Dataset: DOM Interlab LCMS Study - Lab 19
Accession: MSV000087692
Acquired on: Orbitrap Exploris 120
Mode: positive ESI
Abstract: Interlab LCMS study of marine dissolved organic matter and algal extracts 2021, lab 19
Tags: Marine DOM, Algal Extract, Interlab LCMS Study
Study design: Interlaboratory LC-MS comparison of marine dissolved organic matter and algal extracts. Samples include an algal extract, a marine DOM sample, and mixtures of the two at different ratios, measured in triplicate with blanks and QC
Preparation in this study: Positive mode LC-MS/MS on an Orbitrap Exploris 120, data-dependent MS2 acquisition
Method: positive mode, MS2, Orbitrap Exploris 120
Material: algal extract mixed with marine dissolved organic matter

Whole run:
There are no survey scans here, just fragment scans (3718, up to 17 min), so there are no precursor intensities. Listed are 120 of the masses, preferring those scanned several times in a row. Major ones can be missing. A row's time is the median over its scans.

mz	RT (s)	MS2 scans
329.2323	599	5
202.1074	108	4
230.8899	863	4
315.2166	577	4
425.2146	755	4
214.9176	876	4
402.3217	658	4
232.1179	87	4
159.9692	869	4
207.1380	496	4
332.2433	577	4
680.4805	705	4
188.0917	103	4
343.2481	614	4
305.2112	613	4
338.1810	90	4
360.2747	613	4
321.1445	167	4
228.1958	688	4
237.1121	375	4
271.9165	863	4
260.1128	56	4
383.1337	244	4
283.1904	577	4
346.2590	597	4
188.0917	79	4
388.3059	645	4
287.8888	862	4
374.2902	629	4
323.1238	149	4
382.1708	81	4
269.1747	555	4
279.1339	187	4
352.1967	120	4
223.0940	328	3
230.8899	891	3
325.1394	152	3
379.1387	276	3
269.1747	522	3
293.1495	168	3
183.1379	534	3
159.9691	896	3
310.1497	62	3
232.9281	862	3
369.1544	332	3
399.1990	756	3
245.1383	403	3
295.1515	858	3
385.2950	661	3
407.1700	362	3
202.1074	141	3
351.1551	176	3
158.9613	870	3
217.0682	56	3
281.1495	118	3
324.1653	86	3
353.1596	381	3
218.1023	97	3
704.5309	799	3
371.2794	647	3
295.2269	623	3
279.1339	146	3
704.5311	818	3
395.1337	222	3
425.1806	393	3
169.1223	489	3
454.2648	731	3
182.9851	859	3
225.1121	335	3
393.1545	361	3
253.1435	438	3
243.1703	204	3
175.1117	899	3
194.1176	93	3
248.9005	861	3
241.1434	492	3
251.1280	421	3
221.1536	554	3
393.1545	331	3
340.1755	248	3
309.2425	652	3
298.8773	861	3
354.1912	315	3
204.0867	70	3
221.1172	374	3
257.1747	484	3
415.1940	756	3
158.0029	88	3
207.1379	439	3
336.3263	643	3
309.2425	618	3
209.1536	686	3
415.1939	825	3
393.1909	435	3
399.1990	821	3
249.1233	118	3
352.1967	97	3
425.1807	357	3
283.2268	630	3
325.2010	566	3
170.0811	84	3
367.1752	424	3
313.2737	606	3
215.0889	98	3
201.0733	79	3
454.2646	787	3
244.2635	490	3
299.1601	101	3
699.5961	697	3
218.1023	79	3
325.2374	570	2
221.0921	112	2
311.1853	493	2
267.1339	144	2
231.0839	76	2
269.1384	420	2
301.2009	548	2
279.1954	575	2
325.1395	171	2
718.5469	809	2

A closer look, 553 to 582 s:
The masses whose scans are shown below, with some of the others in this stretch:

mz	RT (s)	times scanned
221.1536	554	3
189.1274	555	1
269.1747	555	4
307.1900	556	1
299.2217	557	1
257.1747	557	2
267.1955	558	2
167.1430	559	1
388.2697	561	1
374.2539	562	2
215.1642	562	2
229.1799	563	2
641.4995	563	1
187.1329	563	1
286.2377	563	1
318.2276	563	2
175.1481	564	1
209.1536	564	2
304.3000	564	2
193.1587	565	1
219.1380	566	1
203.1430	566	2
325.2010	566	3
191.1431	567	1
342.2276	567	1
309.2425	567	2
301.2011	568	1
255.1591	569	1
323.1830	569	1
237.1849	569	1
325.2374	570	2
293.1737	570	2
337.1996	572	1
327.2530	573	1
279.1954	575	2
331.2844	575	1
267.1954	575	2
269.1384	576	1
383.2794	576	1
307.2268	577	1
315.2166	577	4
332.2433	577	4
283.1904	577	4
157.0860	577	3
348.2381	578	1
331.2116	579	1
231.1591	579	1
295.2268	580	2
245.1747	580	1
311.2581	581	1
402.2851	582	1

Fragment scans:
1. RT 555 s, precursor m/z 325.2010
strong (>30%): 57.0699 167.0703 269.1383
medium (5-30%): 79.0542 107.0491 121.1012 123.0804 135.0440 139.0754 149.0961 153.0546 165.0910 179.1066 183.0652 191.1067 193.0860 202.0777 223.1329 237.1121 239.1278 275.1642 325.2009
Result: The ion is C18H29O5+.
Peak formulas, by exact mass:
m/z 57.0699 C4H9+
m/z 79.0542 C6H7+
m/z 107.0491 C7H7O+
m/z 135.0440 C8H7O2+ (C10H22O3 lost)
m/z 139.0754 C8H11O2+ (C10H18O3 lost)
m/z 149.0961 C10H13O+ (C8H16O4 lost)
m/z 153.0546 C8H9O3+ (C10H20O2 lost)
m/z 165.0910 C10H13O2+ (C8H16O3 lost)
m/z 167.0703 C9H11O3+ (C9H18O2 lost)
m/z 179.1066 C11H15O2+ (C7H14O3 lost)
m/z 183.0652 C9H11O4+ (C9H18O lost)
m/z 191.1067 C12H15O2+ (C6H14O3 lost)
m/z 193.0860 C11H13O3+ (C7H16O2 lost)
m/z 223.1329 C13H19O3+ (C5H10O2 lost)
m/z 237.1121 C13H17O4+ (C5H12O lost)
m/z 239.1278 C13H19O4+ (C5H10O lost)
m/z 269.1383 C14H21O5+ (C4H8 lost)
m/z 275.1642 C17H23O3+
m/z 325.2009 precursor

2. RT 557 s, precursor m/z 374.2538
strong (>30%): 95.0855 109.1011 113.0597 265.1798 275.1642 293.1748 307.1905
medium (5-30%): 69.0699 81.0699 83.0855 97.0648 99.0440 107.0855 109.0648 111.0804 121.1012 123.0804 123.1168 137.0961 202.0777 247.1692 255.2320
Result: Ion C19H36NO6+, likely [M+NH4]+ of C19H32O6; structure open.
Peak formulas, by exact mass:
m/z 69.0699 C5H9+
m/z 81.0699 C6H9+
m/z 83.0855 C6H11+
m/z 95.0855 C7H11+
m/z 97.0648 C6H9O+
m/z 99.0440 C5H7O2+
m/z 107.0855 C8H11+
m/z 109.0648 C7H9O+
m/z 109.1011 C8H13+
m/z 111.0804 C7H11O+
m/z 113.0597 C6H9O2+
m/z 123.1168 C9H15+
m/z 137.0961 C9H13O+
m/z 247.1692 C16H23O2+
m/z 255.2320 C16H31O2+ (C3H5NO4 lost)
m/z 265.1798 C16H25O3+
m/z 275.1642 C17H23O3+
m/z 293.1748 C17H25O4+
m/z 307.1905 C18H27O4+

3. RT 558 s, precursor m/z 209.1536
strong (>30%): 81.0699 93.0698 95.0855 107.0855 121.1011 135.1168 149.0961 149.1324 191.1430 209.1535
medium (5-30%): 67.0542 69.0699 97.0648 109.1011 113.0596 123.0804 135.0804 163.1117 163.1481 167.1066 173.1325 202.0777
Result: The ion is C13H21O2+.
Peak formulas, by exact mass:
m/z 67.0542 C5H7+ (C8H14O2 lost)
m/z 69.0699 C5H9+ (C8H12O2 lost)
m/z 81.0699 C6H9+ (C7H12O2 lost)
m/z 93.0698 C7H9+ (C6H12O2 lost)
m/z 95.0855 C7H11+ (C6H10O2 lost)
m/z 97.0648 C6H9O+ (C7H12O lost)
m/z 107.0855 C8H11+ (C5H10O2 lost)
m/z 109.1011 C8H13+ (C5H8O2 lost)
m/z 113.0596 C6H9O2+ (C7H12 lost)
m/z 135.0804 C9H11O+ (C4H10O lost)
m/z 135.1168 C10H15+ (C3H6O2 lost)
m/z 149.0961 C10H13O+ (C3H8O lost)
m/z 149.1324 C11H17+ (C2H4O2 lost)
m/z 163.1117 C11H15O+ (C2H6O lost)
m/z 163.1481 C12H19+ (CH2O2 lost)
m/z 167.1066 C10H15O2+ (C3H6 lost)
m/z 173.1325 C13H17+ (2 H2O lost)
m/z 191.1430 C13H19O+ (H2O lost)
m/z 209.1535 precursor

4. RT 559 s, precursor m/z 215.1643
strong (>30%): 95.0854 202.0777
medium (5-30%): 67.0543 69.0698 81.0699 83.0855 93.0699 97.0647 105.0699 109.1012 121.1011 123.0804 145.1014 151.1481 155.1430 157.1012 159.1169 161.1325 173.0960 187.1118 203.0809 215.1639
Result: Ion C12H23O3+, likely [M+H]+ of C12H22O3; structure open.
Peak formulas, by exact mass:
m/z 67.0543 C5H7+ (C7H16O3 lost)
m/z 69.0698 C5H9+ (C7H14O3 lost)
m/z 81.0699 C6H9+ (C6H14O3 lost)
m/z 83.0855 C6H11+ (C6H12O3 lost)
m/z 93.0699 C7H9+
m/z 95.0854 C7H11+ (C5H12O3 lost)
m/z 97.0647 C6H9O+ (C6H14O2 lost)
m/z 105.0699 C8H9+
m/z 109.1012 C8H13+ (C4H10O3 lost)
m/z 145.1014 C11H13+
m/z 151.1481 C11H19+ (CH2O2 + H2O lost)
m/z 155.1430 C10H19O+ (C2H4O2 lost)
m/z 161.1325 C12H17+ (3 H2O lost)
m/z 215.1639 precursor

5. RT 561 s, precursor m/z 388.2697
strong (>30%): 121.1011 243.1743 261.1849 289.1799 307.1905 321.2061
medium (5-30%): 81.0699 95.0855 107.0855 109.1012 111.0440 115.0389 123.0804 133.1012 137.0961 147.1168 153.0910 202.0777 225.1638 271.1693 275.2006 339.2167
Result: Ion C20H38NO6+, likely [M+NH4]+ of C20H34O6; structure open.
Peak formulas, by exact mass:
m/z 81.0699 C6H9+
m/z 95.0855 C7H11+
m/z 107.0855 C8H11+
m/z 109.1012 C8H13+
m/z 111.0440 C6H7O2+
m/z 115.0389 C5H7O3+
m/z 133.1012 C10H13+
m/z 137.0961 C9H13O+
m/z 147.1168 C11H15+
m/z 153.0910 C9H13O2+
m/z 225.1638 C17H21+
m/z 243.1743 C17H23O+
m/z 261.1849 C17H25O2+
m/z 271.1693 C18H23O2+
m/z 275.2006 C18H27O2+
m/z 289.1799 C18H25O3+
m/z 307.1905 C18H27O4+
m/z 321.2061 C19H29O4+
m/z 339.2167 C19H31O5+

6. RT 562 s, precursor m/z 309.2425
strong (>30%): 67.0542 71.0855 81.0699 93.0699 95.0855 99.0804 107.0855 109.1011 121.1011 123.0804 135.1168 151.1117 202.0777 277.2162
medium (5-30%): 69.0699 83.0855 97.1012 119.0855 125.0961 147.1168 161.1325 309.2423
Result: A weak lead: FA 18:3;O methyl ester, C19H32O3, [M+H]+.
Peak formulas, by exact mass:
m/z 67.0542 C5H7+
m/z 69.0699 C5H9+
m/z 71.0855 C5H11+
m/z 81.0699 C6H9+
m/z 83.0855 C6H11+
m/z 93.0699 C7H9+
m/z 95.0855 C7H11+
m/z 97.1012 C7H13+
m/z 99.0804 C6H11O+
m/z 107.0855 C8H11+
m/z 109.1011 C8H13+
m/z 119.0855 C9H11+ (C10H22O3 lost)
m/z 125.0961 C8H13O+ (C11H20O2 lost)
m/z 135.1168 C10H15+ (C9H18O3 lost)
m/z 147.1168 C11H15+ (C8H18O3 lost)
m/z 151.1117 C10H15O+ (C9H18O2 lost)
m/z 161.1325 C12H17+ (C7H16O3 lost)
m/z 277.2162 C18H29O2+ (CH4O lost)
m/z 309.2423 precursor

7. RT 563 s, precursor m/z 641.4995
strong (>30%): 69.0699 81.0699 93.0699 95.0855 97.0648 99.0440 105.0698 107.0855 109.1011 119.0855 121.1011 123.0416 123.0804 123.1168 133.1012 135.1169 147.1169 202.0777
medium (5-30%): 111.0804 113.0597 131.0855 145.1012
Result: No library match. Ranked ion formulas (unconfirmed): C37H69O8+ 0.63. If right, neutral C37H68O8, [M+H]+. If C37H69O8+: peaks explained: 147.1169 C11H15+, 145.1012 C11H13+, 135.1169 C10H15+, 133.1012 C10H13+, 131.0855 C10H11+, 123.1168 C9H15+, 119.0855 C9H11+, 113.0597 C6H9O2+, 111.0804 C7H11O+, 109.1011 C8H13+, 107.0855 C8H11+, 105.0698 C8H9+, 99.0440 C5H7O2+, 97.0648 C6H9O+, 95.0855 C7H11+, 93.0699 C7H9+, 81.0699 C6H9+, 69.0699 C5H9+.

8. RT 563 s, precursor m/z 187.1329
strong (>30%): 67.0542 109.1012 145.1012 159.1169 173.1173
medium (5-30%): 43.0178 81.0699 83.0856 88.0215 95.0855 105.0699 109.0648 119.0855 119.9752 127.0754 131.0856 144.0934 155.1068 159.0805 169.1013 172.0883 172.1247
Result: Ion C10H19O3+, likely [M+H]+ of C10H18O3; structure open.
Peak formulas, by exact mass:
m/z 43.0178 C2H3O+ (C8H16O2 lost)
m/z 67.0542 C5H7+ (C5H12O3 lost)
m/z 81.0699 C6H9+ (C4H10O3 lost)
m/z 83.0856 C6H11+ (C4H8O3 lost)
m/z 95.0855 C7H11+ (C3H8O3 lost)
m/z 105.0699 C8H9+
m/z 109.0648 C7H9O+
m/z 109.1012 C8H13+ (C2H6O3 lost)
m/z 119.0855 C9H11+
m/z 127.0754 C7H11O2+ (C3H8O lost)
m/z 155.1068 C9H15O2+ (CH4O lost)
m/z 173.1173 C9H17O3+ (CH2 lost)

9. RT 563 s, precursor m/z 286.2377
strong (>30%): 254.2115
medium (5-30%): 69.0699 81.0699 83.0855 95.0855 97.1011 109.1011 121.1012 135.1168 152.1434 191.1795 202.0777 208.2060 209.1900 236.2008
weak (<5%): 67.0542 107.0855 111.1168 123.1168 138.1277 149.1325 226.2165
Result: Ion C16H32NO3+, likely [M+H]+ of C16H31NO3; structure open.
Peak formulas, by exact mass:
m/z 69.0699 C5H9+
m/z 81.0699 C6H9+
m/z 83.0855 C6H11+
m/z 95.0855 C7H11+ (C9H21NO3 lost)
m/z 97.1011 C7H13+ (C9H19NO3 lost)
m/z 107.0855 C8H11+
m/z 109.1011 C8H13+ (C8H19NO3 lost)
m/z 135.1168 C10H15+
m/z 152.1434 C10H18N+ (C6H14O3 lost)
m/z 191.1795 C14H23+
m/z 208.2060 C14H26N+ (C2H6O3 lost)
m/z 209.1900 C14H25O+ (C2H7NO2 lost)
m/z 226.2165 C14H28NO+ (C2H4O2 lost)
m/z 236.2008 C15H26NO+
m/z 254.2115 C15H28NO2+ (CH4O lost)

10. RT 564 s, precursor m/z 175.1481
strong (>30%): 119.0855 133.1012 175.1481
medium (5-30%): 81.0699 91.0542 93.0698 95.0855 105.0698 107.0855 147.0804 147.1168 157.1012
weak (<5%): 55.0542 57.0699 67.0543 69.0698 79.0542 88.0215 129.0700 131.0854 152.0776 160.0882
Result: The ion is C13H19+.
Structure candidates for C13H20O [M+H-H2O]+, most likely first:
2,5,5-trimethyl-1,3,6,7-tetrahydronaphthalen-2-ol, CC1(O)CC=C2C(=CCCC2(C)C)C1: 0.12
CC1=CC2=CC(O)CC(C)(C)C2CC1 (in silico): 0.03
something else: 0.85
Peak formulas, by exact mass:
m/z 55.0542 C4H7+ (C9H12 lost)
m/z 57.0699 C4H9+ (C9H10 lost)
m/z 67.0543 C5H7+ (C8H12 lost)
m/z 69.0698 C5H9+ (C8H10 lost)
m/z 79.0542 C6H7+ (C7H12 lost)
m/z 81.0699 C6H9+ (C7H10 lost)
m/z 91.0542 C7H7+ (C6H12 lost)
m/z 93.0698 C7H9+ (C6H10 lost)
m/z 95.0855 C7H11+ (C6H8 lost)
m/z 105.0698 C8H9+ (C5H10 lost)
m/z 107.0855 C8H11+ (C5H8 lost)
m/z 119.0855 C9H11+ (C4H8 lost)
m/z 131.0854 C10H11+ (C3H8 lost)
m/z 133.1012 C10H13+ (C3H6 lost)
m/z 147.1168 C11H15+ (C2H4 lost)
m/z 175.1481 precursor

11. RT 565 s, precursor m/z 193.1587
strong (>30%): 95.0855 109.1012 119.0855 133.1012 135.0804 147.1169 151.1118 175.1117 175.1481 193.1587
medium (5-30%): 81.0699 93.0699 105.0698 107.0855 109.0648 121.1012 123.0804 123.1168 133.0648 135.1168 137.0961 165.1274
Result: The ion is C13H21O+.
Peak formulas, by exact mass:
m/z 81.0699 C6H9+ (C7H12O lost)
m/z 93.0699 C7H9+ (C6H12O lost)
m/z 95.0855 C7H11+ (C6H10O lost)
m/z 105.0698 C8H9+ (C5H12O lost)
m/z 107.0855 C8H11+ (C5H10O lost)
m/z 109.0648 C7H9O+ (C6H12 lost)
m/z 109.1012 C8H13+ (C5H8O lost)
m/z 119.0855 C9H11+ (C4H10O lost)
m/z 123.1168 C9H15+ (C4H6O lost)
m/z 133.1012 C10H13+ (C3H8O lost)
m/z 135.0804 C9H11O+ (C4H10 lost)
m/z 135.1168 C10H15+ (C3H6O lost)
m/z 137.0961 C9H13O+ (C4H8 lost)
m/z 147.1169 C11H15+ (C2H6O lost)
m/z 151.1118 C10H15O+ (C3H6 lost)
m/z 165.1274 C11H17O+ (C2H4 lost)
m/z 175.1481 C13H19+ (H2O lost)
m/z 193.1587 precursor

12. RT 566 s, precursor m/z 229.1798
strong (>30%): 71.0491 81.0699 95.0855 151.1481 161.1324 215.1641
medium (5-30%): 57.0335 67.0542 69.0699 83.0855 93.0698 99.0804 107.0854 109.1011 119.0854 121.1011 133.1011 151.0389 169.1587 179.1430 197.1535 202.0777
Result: Ion C13H25O3+, likely [M+H]+ of C13H24O3; structure open. Class: Fatty Acyls.
Peak formulas, by exact mass:
m/z 57.0335 C3H5O+ (C10H20O2 lost)
m/z 67.0542 C5H7+ (C8H18O3 lost)
m/z 69.0699 C5H9+ (C8H16O3 lost)
m/z 71.0491 C4H7O+ (C9H18O2 lost)
m/z 81.0699 C6H9+ (C7H16O3 lost)
m/z 83.0855 C6H11+ (C7H14O3 lost)
m/z 93.0698 C7H9+
m/z 95.0855 C7H11+ (C6H14O3 lost)
m/z 99.0804 C6H11O+ (C7H14O2 lost)
m/z 107.0854 C8H11+
m/z 109.1011 C8H13+ (C5H12O3 lost)
m/z 119.0854 C9H11+
m/z 133.1011 C10H13+
m/z 151.1481 C11H19+ (C2H6O3 lost)
m/z 161.1324 C12H17+
m/z 169.1587 C11H21O+ (C2H4O2 lost)
m/z 179.1430 C12H19O+
m/z 197.1535 C12H21O2+ (CH4O lost)
m/z 215.1641 C12H23O3+ (CH2 lost)

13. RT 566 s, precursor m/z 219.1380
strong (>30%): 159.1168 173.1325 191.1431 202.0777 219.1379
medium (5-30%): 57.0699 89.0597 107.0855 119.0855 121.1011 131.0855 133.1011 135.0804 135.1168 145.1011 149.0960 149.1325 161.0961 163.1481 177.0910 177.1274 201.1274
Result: The ion is C14H19O2+.
Peak formulas, by exact mass:
m/z 57.0699 C4H9+ (C10H10O2 lost)
m/z 107.0855 C8H11+ (C6H8O2 lost)
m/z 119.0855 C9H11+ (C5H8O2 lost)
m/z 131.0855 C10H11+ (C4H8O2 lost)
m/z 133.1011 C10H13+ (C4H6O2 lost)
m/z 135.0804 C9H11O+ (C5H8O lost)
m/z 135.1168 C10H15+ (C4H4O2 lost)
m/z 145.1011 C11H13+ (C3H6O2 lost)
m/z 149.0960 C10H13O+ (C4H6O lost)
m/z 149.1325 C11H17+ (C3H2O2 lost)
m/z 159.1168 C12H15+ (C2H4O2 lost)
m/z 161.0961 C11H13O+ (C3H6O lost)
m/z 163.1481 C12H19+ (C2O2 lost)
m/z 173.1325 C13H17+ (CH2O2 lost)
m/z 177.0910 C11H13O2+ (C3H6 lost)
m/z 177.1274 C12H17O+ (C2H2O lost)
m/z 191.1431 C13H19O+ (CO lost)
m/z 201.1274 C14H17O+ (H2O lost)
m/z 219.1379 precursor

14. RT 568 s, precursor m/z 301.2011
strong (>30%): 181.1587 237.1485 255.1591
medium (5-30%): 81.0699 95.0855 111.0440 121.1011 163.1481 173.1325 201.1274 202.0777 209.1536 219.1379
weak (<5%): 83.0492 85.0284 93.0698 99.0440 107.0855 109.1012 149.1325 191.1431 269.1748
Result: Ion C16H29O5+, likely [M+H]+ of C16H28O5; structure open.
Peak formulas, by exact mass:
m/z 81.0699 C6H9+
m/z 93.0698 C7H9+
m/z 95.0855 C7H11+
m/z 107.0855 C8H11+ (C8H18O5 lost)
m/z 111.0440 C6H7O2+ (C10H22O3 lost)
m/z 163.1481 C12H19+ (C4H10O5 lost)
m/z 173.1325 C13H17+
m/z 181.1587 C12H21O+ (C4H8O4 lost)
m/z 191.1431 C13H19O+
m/z 201.1274 C14H17O+
m/z 209.1536 C13H21O2+ (C3H8O3 lost)
m/z 219.1379 C14H19O2+
m/z 237.1485 C14H21O3+
m/z 255.1591 C14H23O4+ (C2H6O lost)
m/z 269.1748 C15H25O4+ (CH4O lost)

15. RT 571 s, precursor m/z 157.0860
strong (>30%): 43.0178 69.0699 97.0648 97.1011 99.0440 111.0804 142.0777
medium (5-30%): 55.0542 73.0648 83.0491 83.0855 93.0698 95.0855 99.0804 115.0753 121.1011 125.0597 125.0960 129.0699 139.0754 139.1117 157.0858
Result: Ion C8H13O3+, likely [M+H]+ of C8H12O3; structure open.
Peak formulas, by exact mass:
m/z 43.0178 C2H3O+ (C6H10O2 lost)
m/z 55.0542 C4H7+ (C4H6O3 lost)
m/z 69.0699 C5H9+ (C3H4O3 lost)
m/z 73.0648 C4H9O+ (C4H4O2 lost)
m/z 83.0491 C5H7O+ (C3H6O2 lost)
m/z 83.0855 C6H11+ (C2H2O3 lost)
m/z 93.0698 C7H9+ (CH2O2 + H2O lost)
m/z 95.0855 C7H11+ (CH2O3 lost)
m/z 97.0648 C6H9O+ (C2H4O2 lost)
m/z 99.0440 C5H7O2+ (C3H6O lost)
m/z 99.0804 C6H11O+ (C2H2O2 lost)
m/z 111.0804 C7H11O+ (CH2O2 lost)
m/z 115.0753 C6H11O2+ (C2H2O lost)
m/z 125.0597 C7H9O2+ (CH4O lost)
m/z 139.0754 C8H11O2+ (H2O lost)
m/z 157.0858 precursor

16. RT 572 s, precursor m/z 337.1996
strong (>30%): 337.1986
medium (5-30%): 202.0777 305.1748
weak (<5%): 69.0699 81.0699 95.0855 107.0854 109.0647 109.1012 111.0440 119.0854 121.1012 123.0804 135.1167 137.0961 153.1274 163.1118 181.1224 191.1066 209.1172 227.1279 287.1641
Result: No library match. No confident formula. Fragments with one fitting formula: 163.1118 C11H15O+, 153.1274 C10H17O+, 137.0961 C9H13O+, 135.1167 C10H15+, 119.0854 C9H11+, 111.0440 C6H7O2+, 109.1012 C8H13+, 109.0647 C7H9O+, 107.0854 C8H11+, 95.0855 C7H11+, 81.0699 C6H9+, 69.0699 C5H9+.

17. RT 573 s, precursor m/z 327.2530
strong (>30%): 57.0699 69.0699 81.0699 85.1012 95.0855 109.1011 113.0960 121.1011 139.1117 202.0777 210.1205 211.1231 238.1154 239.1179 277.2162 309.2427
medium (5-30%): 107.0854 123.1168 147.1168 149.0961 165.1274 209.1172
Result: Ion C19H35O4+, likely [M+H]+ of C19H34O4; structure open.
Peak formulas, by exact mass:
m/z 57.0699 C4H9+
m/z 69.0699 C5H9+
m/z 81.0699 C6H9+
m/z 85.1012 C6H13+
m/z 95.0855 C7H11+
m/z 107.0854 C8H11+
m/z 109.1011 C8H13+
m/z 113.0960 C7H13O+
m/z 123.1168 C9H15+
m/z 139.1117 C9H15O+ (C10H20O3 lost)
m/z 147.1168 C11H15+
m/z 149.0961 C10H13O+
m/z 165.1274 C11H17O+ (C8H18O3 lost)
m/z 277.2162 C18H29O2+
m/z 309.2427 C19H33O3+ (H2O lost)

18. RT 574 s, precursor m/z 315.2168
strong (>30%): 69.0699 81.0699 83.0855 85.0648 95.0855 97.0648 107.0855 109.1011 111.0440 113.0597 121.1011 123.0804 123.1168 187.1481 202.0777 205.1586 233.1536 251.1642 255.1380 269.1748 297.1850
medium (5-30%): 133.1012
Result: Tentative composition C17H31O5+.
Peak formulas, by exact mass:
m/z 69.0699 C5H9+
m/z 81.0699 C6H9+
m/z 83.0855 C6H11+
m/z 85.0648 C5H9O+
m/z 95.0855 C7H11+
m/z 97.0648 C6H9O+
m/z 107.0855 C8H11+
m/z 109.1011 C8H13+
m/z 111.0440 C6H7O2+
m/z 113.0597 C6H9O2+
m/z 123.1168 C9H15+ (C8H16O5 lost)
m/z 133.1012 C10H13+
m/z 187.1481 C14H19+
m/z 205.1586 C14H21O+
m/z 233.1536 C15H21O2+
m/z 251.1642 C15H23O3+
m/z 269.1748 C15H25O4+ (C2H6O lost)

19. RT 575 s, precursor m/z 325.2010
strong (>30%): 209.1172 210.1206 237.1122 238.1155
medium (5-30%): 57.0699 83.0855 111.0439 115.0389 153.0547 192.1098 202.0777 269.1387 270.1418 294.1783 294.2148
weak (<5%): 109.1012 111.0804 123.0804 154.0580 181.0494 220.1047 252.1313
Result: Tentative composition C18H29O5+. This scan alone may not settle the call. Much of the strong signal is not assigned to this ion.

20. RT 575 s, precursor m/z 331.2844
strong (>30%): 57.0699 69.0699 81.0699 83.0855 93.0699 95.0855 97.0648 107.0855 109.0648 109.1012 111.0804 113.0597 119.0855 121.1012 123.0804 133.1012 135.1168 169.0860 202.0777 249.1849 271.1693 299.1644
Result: Ion C19H39O4+, likely [M+H]+ of C19H38O4; structure open.
Peak formulas, by exact mass:
m/z 57.0699 C4H9+
m/z 69.0699 C5H9+
m/z 81.0699 C6H9+
m/z 83.0855 C6H11+
m/z 93.0699 C7H9+
m/z 95.0855 C7H11+
m/z 97.0648 C6H9O+
m/z 107.0855 C8H11+
m/z 109.0648 C7H9O+
m/z 109.1012 C8H13+
m/z 111.0804 C7H11O+
m/z 113.0597 C6H9O2+
m/z 119.0855 C9H11+
m/z 133.1012 C10H13+
m/z 135.1168 C10H15+

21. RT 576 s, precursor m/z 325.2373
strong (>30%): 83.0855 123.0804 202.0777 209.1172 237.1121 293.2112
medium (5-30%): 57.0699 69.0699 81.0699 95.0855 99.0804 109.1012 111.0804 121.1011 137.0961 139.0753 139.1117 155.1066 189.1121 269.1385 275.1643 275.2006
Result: Ion C19H33O4+, likely [M+H]+ of C19H32O4; structure open.
Peak formulas, by exact mass:
m/z 57.0699 C4H9+
m/z 69.0699 C5H9+
m/z 81.0699 C6H9+
m/z 83.0855 C6H11+
m/z 95.0855 C7H11+
m/z 99.0804 C6H11O+
m/z 109.1012 C8H13+
m/z 111.0804 C7H11O+
m/z 137.0961 C9H13O+ (C10H20O3 lost)
m/z 139.0753 C8H11O2+ (C11H22O2 lost)
m/z 139.1117 C9H15O+ (C10H18O3 lost)
m/z 155.1066 C9H15O2+ (C10H18O2 lost)
m/z 189.1121 C9H17O4+ (C10H16 lost)
m/z 209.1172 C12H17O3+ (C7H16O lost)
m/z 275.2006 C18H27O2+
m/z 293.2112 C18H29O3+ (CH4O lost)

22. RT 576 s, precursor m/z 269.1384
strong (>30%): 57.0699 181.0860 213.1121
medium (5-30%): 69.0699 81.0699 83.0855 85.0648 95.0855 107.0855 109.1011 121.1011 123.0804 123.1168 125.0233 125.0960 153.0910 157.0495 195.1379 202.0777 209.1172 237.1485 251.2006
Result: Ion C14H21O5+, likely [M+H]+ of C14H20O5; structure open.
Peak formulas, by exact mass:
m/z 57.0699 C4H9+
m/z 69.0699 C5H9+
m/z 81.0699 C6H9+ (C8H12O5 lost)
m/z 83.0855 C6H11+ (C8H10O5 lost)
m/z 85.0648 C5H9O+ (C9H12O4 lost)
m/z 95.0855 C7H11+ (C7H10O5 lost)
m/z 107.0855 C8H11+ (C6H10O5 lost)
m/z 109.1011 C8H13+ (C6H8O5 lost)
m/z 123.1168 C9H15+ (C5H6O5 lost)
m/z 125.0233 C6H5O3+ (C8H16O2 lost)
m/z 125.0960 C8H13O+ (C6H8O4 lost)
m/z 153.0910 C9H13O2+ (C5H8O3 lost)
m/z 157.0495 C7H9O4+ (C7H12O lost)
m/z 181.0860 C10H13O3+ (C4H8O2 lost)
m/z 195.1379 C12H19O2+ (C2H2O3 lost)
m/z 209.1172 C12H17O3+ (C2H4O2 lost)
m/z 213.1121 C11H17O4+ (C3H4O lost)

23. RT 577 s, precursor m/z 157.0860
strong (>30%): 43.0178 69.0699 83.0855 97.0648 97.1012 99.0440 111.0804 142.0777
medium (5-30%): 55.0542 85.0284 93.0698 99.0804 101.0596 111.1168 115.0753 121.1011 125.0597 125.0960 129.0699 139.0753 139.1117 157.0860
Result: Ion C8H13O3+, likely [M+H]+ of C8H12O3; structure open.
Peak formulas, by exact mass:
m/z 43.0178 C2H3O+ (C6H10O2 lost)
m/z 55.0542 C4H7+ (C4H6O3 lost)
m/z 69.0699 C5H9+ (C3H4O3 lost)
m/z 83.0855 C6H11+ (C2H2O3 lost)
m/z 85.0284 C4H5O2+ (C4H8O lost)
m/z 93.0698 C7H9+ (CH2O2 + H2O lost)
m/z 97.0648 C6H9O+ (C2H4O2 lost)
m/z 99.0440 C5H7O2+ (C3H6O lost)
m/z 99.0804 C6H11O+ (C2H2O2 lost)
m/z 101.0596 C5H9O2+ (C3H4O lost)
m/z 111.0804 C7H11O+ (CH2O2 lost)
m/z 115.0753 C6H11O2+ (C2H2O lost)
m/z 125.0597 C7H9O2+ (CH4O lost)
m/z 139.0753 C8H11O2+ (H2O lost)
m/z 157.0860 precursor

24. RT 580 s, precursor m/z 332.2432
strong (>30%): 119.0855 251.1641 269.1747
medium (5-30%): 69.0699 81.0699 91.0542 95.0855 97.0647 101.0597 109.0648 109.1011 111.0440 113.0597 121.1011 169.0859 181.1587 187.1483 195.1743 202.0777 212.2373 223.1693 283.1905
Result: Ion C17H34NO5+, likely [M+NH4]+ of C17H30O5; structure open.
Peak formulas, by exact mass:
m/z 69.0699 C5H9+
m/z 81.0699 C6H9+
m/z 91.0542 C7H7+
m/z 95.0855 C7H11+
m/z 97.0647 C6H9O+
m/z 101.0597 C5H9O2+
m/z 109.0648 C7H9O+
m/z 109.1011 C8H13+
m/z 111.0440 C6H7O2+
m/z 113.0597 C6H9O2+
m/z 119.0855 C9H11+
m/z 169.0859 C9H13O3+
m/z 181.1587 C12H21O+ (C5H13NO4 lost)
m/z 187.1483 C14H19+
m/z 195.1743 C13H23O+ (C4H11NO4 lost)
m/z 212.2373 C14H30N+ (C3H4O5 lost)
m/z 223.1693 C14H23O2+
m/z 251.1641 C15H23O3+
m/z 269.1747 C15H25O4+
m/z 283.1905 C16H27O4+

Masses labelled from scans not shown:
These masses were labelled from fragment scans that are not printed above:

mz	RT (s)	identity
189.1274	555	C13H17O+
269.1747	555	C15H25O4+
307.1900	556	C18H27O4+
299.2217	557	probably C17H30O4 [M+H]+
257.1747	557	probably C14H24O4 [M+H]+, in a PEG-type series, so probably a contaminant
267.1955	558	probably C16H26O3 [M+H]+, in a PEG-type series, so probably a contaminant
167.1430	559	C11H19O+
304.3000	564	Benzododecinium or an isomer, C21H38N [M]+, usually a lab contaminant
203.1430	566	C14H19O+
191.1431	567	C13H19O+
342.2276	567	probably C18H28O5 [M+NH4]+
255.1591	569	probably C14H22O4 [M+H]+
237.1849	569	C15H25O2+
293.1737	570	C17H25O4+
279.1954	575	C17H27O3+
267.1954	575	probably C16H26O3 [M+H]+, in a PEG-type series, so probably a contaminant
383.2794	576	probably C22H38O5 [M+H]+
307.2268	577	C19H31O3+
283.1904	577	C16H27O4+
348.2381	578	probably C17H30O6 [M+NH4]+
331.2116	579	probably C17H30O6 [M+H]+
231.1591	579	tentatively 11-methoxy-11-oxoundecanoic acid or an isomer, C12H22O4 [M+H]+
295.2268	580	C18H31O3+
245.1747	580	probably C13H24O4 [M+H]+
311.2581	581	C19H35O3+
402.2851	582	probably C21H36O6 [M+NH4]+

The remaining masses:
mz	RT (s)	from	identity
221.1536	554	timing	probably [M+H-2H2O]+ of the molecule that gives 257.1747 (C14H24O4), in a PEG-type series, so probably a contaminant
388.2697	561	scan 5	probably C20H34O6 [M+NH4]+
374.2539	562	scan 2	probably C19H32O6 [M+NH4]+
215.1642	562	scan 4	probably C12H22O3 [M+H]+
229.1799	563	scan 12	probably C13H24O3 [M+H]+
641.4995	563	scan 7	unknown
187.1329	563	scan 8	probably C10H18O3 [M+H]+
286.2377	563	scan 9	probably C16H31NO3 [M+H]+
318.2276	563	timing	probably [M+NH4]+ of the molecule that gives 301.2011 (C16H28O5), in a PEG-type series, so probably a contaminant
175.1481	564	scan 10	C13H19+
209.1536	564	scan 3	C13H21O2+
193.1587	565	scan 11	C13H21O+
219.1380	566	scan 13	C14H19O2+
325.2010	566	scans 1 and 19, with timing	probably [M+H]+ of the molecule that gives 342.2276 (C18H28O5)
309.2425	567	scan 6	tentatively FA 18:3;O methyl ester, C19H32O3 [M+H]+
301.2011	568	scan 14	probably C16H28O5 [M+H]+, in a PEG-type series, so probably a contaminant
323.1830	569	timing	probably [M+Na]+ of the molecule that gives 301.2011 (C16H28O5), in a PEG-type series, so probably a contaminant
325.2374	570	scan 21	probably C19H32O4 [M+H]+
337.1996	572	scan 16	unknown
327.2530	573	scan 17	probably C19H34O4 [M+H]+
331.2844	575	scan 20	probably C19H38O4 [M+H]+
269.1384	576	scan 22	probably C14H20O5 [M+H]+
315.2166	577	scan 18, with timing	probably [M+H]+ of the molecule that gives 332.2433 (C17H30O5)
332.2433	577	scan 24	probably C17H30O5 [M+NH4]+
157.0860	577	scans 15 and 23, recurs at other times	probably C8H12O3 [M+H]+ (perhaps background, or a peak's tail)

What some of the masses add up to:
- At 557 s, 2 masses probably come from one molecule, C14H24O4, in a PEG-type series, so probably a contaminant: 257.1747 [M+H]+ and 221.1536 [M+H-2H2O]+.
- At 567 s, 2 masses probably come from one molecule, C18H28O5: 342.2276 [M+NH4]+ and 325.2010 [M+H]+.
- At 568 s, 3 masses probably come from one molecule, C16H28O5, in a PEG-type series, so probably a contaminant: 301.2011 [M+H]+, 323.1830 [M+Na]+ and 318.2276 [M+NH4]+.
- At 577 s, 2 masses probably come from one molecule, C17H30O5: 332.2433 [M+NH4]+ and 315.2166 [M+H]+.